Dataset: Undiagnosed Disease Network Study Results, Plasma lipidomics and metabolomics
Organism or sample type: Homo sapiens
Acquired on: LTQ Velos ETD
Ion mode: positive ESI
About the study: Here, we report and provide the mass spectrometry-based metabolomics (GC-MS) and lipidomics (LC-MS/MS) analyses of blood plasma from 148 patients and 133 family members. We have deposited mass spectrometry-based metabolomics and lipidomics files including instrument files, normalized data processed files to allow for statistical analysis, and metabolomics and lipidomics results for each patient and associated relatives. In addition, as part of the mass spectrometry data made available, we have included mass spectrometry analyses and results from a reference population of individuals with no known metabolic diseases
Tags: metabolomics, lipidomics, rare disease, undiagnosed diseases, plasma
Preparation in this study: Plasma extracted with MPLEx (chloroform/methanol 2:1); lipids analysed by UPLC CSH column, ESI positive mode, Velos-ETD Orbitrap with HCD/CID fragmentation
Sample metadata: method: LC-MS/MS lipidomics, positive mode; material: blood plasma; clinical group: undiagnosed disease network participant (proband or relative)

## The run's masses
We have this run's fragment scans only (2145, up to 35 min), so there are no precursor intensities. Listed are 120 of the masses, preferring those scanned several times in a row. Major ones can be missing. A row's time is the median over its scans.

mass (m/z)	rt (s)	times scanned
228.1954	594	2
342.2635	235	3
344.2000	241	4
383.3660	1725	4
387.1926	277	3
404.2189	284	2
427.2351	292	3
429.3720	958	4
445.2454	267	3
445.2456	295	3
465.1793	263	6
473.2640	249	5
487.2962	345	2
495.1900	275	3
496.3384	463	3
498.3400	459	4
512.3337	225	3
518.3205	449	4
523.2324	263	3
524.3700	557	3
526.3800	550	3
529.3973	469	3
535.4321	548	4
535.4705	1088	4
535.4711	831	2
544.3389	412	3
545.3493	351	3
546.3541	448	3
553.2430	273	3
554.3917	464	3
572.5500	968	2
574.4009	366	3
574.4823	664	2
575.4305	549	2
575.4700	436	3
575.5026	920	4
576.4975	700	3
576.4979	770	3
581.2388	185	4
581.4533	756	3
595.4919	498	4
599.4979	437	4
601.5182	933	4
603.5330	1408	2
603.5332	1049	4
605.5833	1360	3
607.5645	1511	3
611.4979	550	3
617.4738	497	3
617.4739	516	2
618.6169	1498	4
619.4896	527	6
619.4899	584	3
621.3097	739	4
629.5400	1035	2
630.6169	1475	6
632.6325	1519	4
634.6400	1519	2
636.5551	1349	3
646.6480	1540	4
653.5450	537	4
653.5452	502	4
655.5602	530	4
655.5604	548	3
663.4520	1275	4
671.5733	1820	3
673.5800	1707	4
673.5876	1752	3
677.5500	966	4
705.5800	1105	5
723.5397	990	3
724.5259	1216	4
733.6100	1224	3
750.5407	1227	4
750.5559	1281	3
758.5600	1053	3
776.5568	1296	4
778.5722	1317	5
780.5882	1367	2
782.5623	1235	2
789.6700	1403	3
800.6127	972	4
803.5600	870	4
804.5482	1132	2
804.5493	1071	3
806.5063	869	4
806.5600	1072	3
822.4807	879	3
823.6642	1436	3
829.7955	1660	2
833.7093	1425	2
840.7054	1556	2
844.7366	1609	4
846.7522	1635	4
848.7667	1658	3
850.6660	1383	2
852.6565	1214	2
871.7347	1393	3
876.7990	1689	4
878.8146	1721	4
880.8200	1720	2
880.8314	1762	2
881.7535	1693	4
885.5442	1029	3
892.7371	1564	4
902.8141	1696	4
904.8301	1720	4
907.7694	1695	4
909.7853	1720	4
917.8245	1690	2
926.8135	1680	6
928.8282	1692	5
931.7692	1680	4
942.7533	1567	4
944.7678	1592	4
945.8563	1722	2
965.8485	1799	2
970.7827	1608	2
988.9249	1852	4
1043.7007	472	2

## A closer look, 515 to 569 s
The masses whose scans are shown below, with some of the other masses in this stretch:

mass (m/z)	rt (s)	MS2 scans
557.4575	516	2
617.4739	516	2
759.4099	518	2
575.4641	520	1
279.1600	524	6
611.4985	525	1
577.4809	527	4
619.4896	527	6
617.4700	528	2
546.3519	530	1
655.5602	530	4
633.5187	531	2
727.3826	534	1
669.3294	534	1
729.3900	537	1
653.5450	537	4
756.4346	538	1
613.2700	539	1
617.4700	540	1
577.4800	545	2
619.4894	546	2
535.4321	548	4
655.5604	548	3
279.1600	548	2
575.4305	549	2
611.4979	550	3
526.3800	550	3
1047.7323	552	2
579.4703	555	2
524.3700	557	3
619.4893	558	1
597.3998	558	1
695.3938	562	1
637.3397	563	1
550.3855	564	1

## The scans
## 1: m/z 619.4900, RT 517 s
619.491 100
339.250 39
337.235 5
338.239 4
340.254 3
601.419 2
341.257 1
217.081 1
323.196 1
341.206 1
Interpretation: Best ion formula, uncertain: C36H68NaO6+. This scan alone may not settle the call. Estimated probability 0.86.
Peak assignments:
  619.491 C36H68NaO6+ (precursor)
  339.250 C18H36NaO4+
  337.235 C18H34NaO4+

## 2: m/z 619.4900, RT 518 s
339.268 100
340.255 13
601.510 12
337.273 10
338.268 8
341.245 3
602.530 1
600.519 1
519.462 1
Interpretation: Best ion formula, uncertain: C36H68NaO6+. This scan alone may not settle the call. Estimated probability 0.87.
Peak assignments:
  339.268 C24H35O+
  337.273 C21H37O3+

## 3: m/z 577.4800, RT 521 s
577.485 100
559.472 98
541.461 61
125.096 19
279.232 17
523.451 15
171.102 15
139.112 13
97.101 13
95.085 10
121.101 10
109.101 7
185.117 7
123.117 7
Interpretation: Composition C36H65O5+; not identified further. Estimated probability 0.91.
Peak assignments:
  577.485 C36H65O5+ (precursor)
  559.472 C36H63O4+
  541.461 C36H61O3+
  523.451 C36H59O2+
  279.232 C18H31O2+
  185.117 C10H17O3+
  171.102 C9H15O3+
  139.112 C9H15O+
  125.096 C8H13O+
  123.117 C9H15+
  121.101 C9H13+
  109.101 C8H13+
  97.101 C7H13+
  95.085 C7H11+

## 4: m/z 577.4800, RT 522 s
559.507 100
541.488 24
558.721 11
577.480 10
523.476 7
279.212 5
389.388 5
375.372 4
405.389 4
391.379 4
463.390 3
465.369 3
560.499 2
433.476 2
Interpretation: Best ion formula, uncertain: C36H65O5+. This scan alone may not settle the call. Much of the strong signal is not assigned to this ion.

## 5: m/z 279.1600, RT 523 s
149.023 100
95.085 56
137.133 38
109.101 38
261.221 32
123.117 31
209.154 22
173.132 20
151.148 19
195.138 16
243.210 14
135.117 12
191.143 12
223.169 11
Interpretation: Likely formula C16H22O4 ([M+H]+, ion C16H23O4+). Estimated probability 0.96. Likely class: Benzene and substituted derivatives.
Peak assignments:
  223.169 C14H23O2+
  209.154 C13H21O2+
  195.138 C12H19O2+
  191.143 C13H19O+
  173.132 C13H17+
  151.148 C11H19+
  149.023 C8H5O3+
  137.133 C10H17+
  135.117 C10H15+
  123.117 C9H15+
  109.101 C8H13+
  95.085 C7H11+

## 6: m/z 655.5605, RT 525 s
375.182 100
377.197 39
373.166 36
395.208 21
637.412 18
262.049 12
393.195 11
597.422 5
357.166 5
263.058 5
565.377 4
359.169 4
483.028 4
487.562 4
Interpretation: Best ion formula, uncertain: C38H75N2O6+. This scan alone may not settle the call.

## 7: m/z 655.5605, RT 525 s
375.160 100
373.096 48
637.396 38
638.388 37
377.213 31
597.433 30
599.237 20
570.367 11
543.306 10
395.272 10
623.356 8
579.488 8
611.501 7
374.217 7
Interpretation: Best ion formula, uncertain: C38H75N2O6+. This scan alone may not settle the call.

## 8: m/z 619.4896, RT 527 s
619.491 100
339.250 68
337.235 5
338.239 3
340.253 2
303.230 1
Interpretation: Best ion formula, uncertain: C36H68NaO6+. Estimated probability 0.61.
Peak assignments:
  619.491 C36H68NaO6+ (precursor)
  339.250 C18H36NaO4+
  337.235 C18H34NaO4+

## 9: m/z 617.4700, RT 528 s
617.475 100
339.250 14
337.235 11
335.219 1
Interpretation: Best ion formula, uncertain: C36H66NaO6+. Estimated probability 0.68.
Peak assignments:
  617.475 C36H66NaO6+ (precursor)
  339.250 C18H36NaO4+
  337.235 C18H34NaO4+
  335.219 C18H32NaO4+

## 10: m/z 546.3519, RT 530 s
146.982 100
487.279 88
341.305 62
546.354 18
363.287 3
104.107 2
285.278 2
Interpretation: Likely the lipid LPC 18:0 (C26H54NO7P, [M+Na]+). Estimated probability 0.74.
Peak assignments:
  546.354 C26H54NNaO7P+ (precursor)
  487.279 C23H45NaO7P+
  341.305 C21H41O3+
  146.982 C2H5NaO4P+

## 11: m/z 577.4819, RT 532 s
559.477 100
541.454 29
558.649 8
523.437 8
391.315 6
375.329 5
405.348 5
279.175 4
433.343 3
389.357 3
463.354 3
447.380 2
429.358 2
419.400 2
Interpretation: Composition C36H65O5+; not identified further. This scan alone may not settle the call.

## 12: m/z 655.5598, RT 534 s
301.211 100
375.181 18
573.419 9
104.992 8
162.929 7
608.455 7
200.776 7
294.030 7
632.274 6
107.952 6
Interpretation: Best ion formula, uncertain: C38H75N2O6+. This scan alone may not settle the call. Estimated probability 0.73.
Peak assignments:
  301.211 C15H29N2O4+

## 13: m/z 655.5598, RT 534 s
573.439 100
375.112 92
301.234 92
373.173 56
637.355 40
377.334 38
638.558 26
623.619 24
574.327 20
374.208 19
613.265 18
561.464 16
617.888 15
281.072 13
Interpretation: Best ion formula, uncertain: C38H75N2O6+. This scan alone may not settle the call.

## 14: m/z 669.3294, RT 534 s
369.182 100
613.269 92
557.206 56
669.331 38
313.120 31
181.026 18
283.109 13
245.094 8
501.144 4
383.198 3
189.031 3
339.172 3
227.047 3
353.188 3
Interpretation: Mass differences fit C4H8 to 613.269. Ranked ion formulas (unconfirmed): C41H46N2NaO5+ 0.16. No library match.

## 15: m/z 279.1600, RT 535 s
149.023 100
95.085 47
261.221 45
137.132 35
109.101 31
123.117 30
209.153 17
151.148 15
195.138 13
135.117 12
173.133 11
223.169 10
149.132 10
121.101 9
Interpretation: Likely formula C16H22O4 ([M+H]+, ion C16H23O4+). Estimated probability 0.97. Likely class: Benzene and substituted derivatives.
Peak assignments:
  223.169 C14H23O2+
  209.153 C13H21O2+
  195.138 C12H19O2+
  173.133 C13H17+
  151.148 C11H19+
  149.132 C11H17+
  149.023 C8H5O3+
  137.132 C10H17+
  135.117 C10H15+
  123.117 C9H15+
  121.101 C9H13+
  109.101 C8H13+
  95.085 C7H11+

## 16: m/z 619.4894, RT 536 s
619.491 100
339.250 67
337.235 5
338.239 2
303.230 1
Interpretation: Best ion formula, uncertain: C36H68NaO6+. This scan alone may not settle the call. Estimated probability 0.88.
Peak assignments:
  619.491 C36H68NaO6+ (precursor)
  339.250 C18H36NaO4+
  337.235 C18H34NaO4+

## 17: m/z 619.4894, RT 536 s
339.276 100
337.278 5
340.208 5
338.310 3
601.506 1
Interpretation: Best ion formula, uncertain: C36H68NaO6+. This scan alone may not settle the call. Much of the strong signal is not assigned to this ion.

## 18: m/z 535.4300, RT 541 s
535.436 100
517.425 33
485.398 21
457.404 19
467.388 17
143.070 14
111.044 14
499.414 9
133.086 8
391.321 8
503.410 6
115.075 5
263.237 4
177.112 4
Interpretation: By mass alone: 143.070 C7H11O3+, 133.086 C6H13O3+, 115.075 C6H11O2+, 111.044 C6H7O2+. No confident formula. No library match.

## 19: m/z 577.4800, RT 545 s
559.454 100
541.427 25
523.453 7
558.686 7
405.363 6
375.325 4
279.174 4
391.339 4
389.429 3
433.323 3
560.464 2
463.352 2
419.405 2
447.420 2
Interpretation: Composition C36H65O5+; not identified further. This scan alone may not settle the call. Much of the strong signal is not assigned to this ion.

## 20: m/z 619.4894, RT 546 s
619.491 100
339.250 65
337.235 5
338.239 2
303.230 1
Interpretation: Best ion formula, uncertain: C36H68NaO6+. This scan alone may not settle the call. Estimated probability 0.82.
Peak assignments:
  619.491 C36H68NaO6+ (precursor)
  339.250 C18H36NaO4+
  337.235 C18H34NaO4+

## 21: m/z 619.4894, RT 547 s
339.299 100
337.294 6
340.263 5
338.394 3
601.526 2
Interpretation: Best ion formula, uncertain: C36H68NaO6+. This scan alone may not settle the call. Much of the strong signal is not assigned to this ion.

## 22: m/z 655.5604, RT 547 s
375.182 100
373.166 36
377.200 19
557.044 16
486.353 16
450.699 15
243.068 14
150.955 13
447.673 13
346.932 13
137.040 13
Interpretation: Best ion formula, uncertain: C38H75N2O6+. This scan alone may not settle the call.

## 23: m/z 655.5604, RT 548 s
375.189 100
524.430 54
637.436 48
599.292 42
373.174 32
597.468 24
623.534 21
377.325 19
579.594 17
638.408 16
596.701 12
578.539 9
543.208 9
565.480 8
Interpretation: Best ion formula, uncertain: C38H75N2O6+. This scan alone may not settle the call.

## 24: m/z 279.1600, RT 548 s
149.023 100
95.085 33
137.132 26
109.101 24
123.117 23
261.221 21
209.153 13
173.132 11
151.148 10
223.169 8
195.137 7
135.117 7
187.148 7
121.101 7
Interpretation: Likely formula C16H22O4 ([M+H]+, ion C16H23O4+). Estimated probability 0.98. Likely class: Benzene and substituted derivatives.
Peak assignments:
  223.169 C14H23O2+
  209.153 C13H21O2+
  195.137 C12H19O2+
  187.148 C14H19+
  173.132 C13H17+
  151.148 C11H19+
  149.023 C8H5O3+
  137.132 C10H17+
  135.117 C10H15+
  123.117 C9H15+
  121.101 C9H13+
  109.101 C8H13+
  95.085 C7H11+

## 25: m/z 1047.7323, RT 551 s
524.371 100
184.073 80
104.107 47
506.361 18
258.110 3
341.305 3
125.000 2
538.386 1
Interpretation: Composition C52H109N2O14P2+; not identified further. Estimated probability 0.99. Likely class: Glycerophospholipids.
Peak assignments:
  184.073 C5H15NO4P+
  104.107 C5H14NO+

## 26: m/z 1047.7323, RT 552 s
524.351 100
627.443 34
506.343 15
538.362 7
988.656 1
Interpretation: Composition C52H109N2O14P2+; not identified further. This scan alone may not settle the call. Much of the strong signal is not assigned to this ion.

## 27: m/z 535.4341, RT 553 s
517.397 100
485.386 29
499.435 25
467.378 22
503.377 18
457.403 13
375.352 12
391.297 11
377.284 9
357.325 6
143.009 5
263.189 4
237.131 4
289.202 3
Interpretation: Best ion formula, uncertain: C33H59O5+. This scan alone may not settle the call. Much of the strong signal is not assigned to this ion.

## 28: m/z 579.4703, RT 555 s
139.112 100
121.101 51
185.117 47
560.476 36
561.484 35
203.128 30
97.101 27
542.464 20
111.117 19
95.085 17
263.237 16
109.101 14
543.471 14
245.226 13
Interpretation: By mass alone: 139.112 C9H15O+, 121.101 C9H13+, 111.117 C8H15+, 109.101 C8H13+, 97.101 C7H13+, 95.085 C7H11+. Ranked ion formulas (unconfirmed): C34H63N2O5+ 0.32. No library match.

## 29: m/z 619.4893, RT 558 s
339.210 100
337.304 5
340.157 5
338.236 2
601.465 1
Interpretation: Best ion formula, uncertain: C36H68NaO6+. This scan alone may not settle the call.

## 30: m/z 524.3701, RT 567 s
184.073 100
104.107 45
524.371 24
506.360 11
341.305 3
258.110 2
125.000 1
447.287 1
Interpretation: [M+H]+ of LPC 18:0, C26H54NO7P (rule-based lipid annotation). The spectrum gives chain length, not branching or attachment site.
Peak assignments:
  524.371 C26H55NO7P+ (precursor)
  506.360 C26H53NO6P+
  184.073 C5H15NO4P+
  104.107 C5H14NO+

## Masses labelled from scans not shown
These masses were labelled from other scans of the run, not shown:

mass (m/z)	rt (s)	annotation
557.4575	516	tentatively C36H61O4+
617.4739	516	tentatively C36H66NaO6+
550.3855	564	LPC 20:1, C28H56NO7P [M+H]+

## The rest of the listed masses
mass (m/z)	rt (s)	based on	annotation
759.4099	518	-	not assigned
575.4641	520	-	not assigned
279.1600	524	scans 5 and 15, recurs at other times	probably C16H22O4 [M+H]+ (perhaps background, or a peak's tail)
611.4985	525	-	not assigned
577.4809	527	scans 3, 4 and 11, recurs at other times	C36H65O5+ (perhaps background, or a peak's tail)
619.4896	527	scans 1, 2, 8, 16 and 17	tentatively C36H68NaO6+
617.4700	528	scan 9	tentatively C36H66NaO6+
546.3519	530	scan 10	likely LPC 18:0, C26H54NO7P [M+Na]+
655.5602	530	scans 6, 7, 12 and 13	tentatively C38H75N2O6+
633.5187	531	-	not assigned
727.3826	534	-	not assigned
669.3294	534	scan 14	not assigned
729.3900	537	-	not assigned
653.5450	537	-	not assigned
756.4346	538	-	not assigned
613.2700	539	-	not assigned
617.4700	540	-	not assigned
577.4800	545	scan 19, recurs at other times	probably C36H65O5+ (the spectrum may be mixed) (perhaps background, or a peak's tail)
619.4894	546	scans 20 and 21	tentatively C36H68NaO6+
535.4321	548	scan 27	tentatively C33H59O5+ (the spectrum may be mixed)
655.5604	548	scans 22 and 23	tentatively C38H75N2O6+
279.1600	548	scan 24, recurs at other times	probably C16H22O4 [M+H]+ (perhaps background, or a peak's tail)
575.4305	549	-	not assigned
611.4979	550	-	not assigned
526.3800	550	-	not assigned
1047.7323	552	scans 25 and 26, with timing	probably [2M+H]+ of the molecule that gives 524.3700 (LPC 18:0)
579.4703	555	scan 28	not assigned
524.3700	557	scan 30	LPC 18:0, C26H54NO7P [M+H]+
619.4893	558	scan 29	tentatively C36H68NaO6+
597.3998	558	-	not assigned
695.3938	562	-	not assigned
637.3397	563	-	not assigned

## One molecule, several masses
- At 557 s, 2 masses probably come from one molecule, LPC 18:0 (C26H54NO7P): 524.3700 [M+H]+ and 1047.7323 [2M+H]+.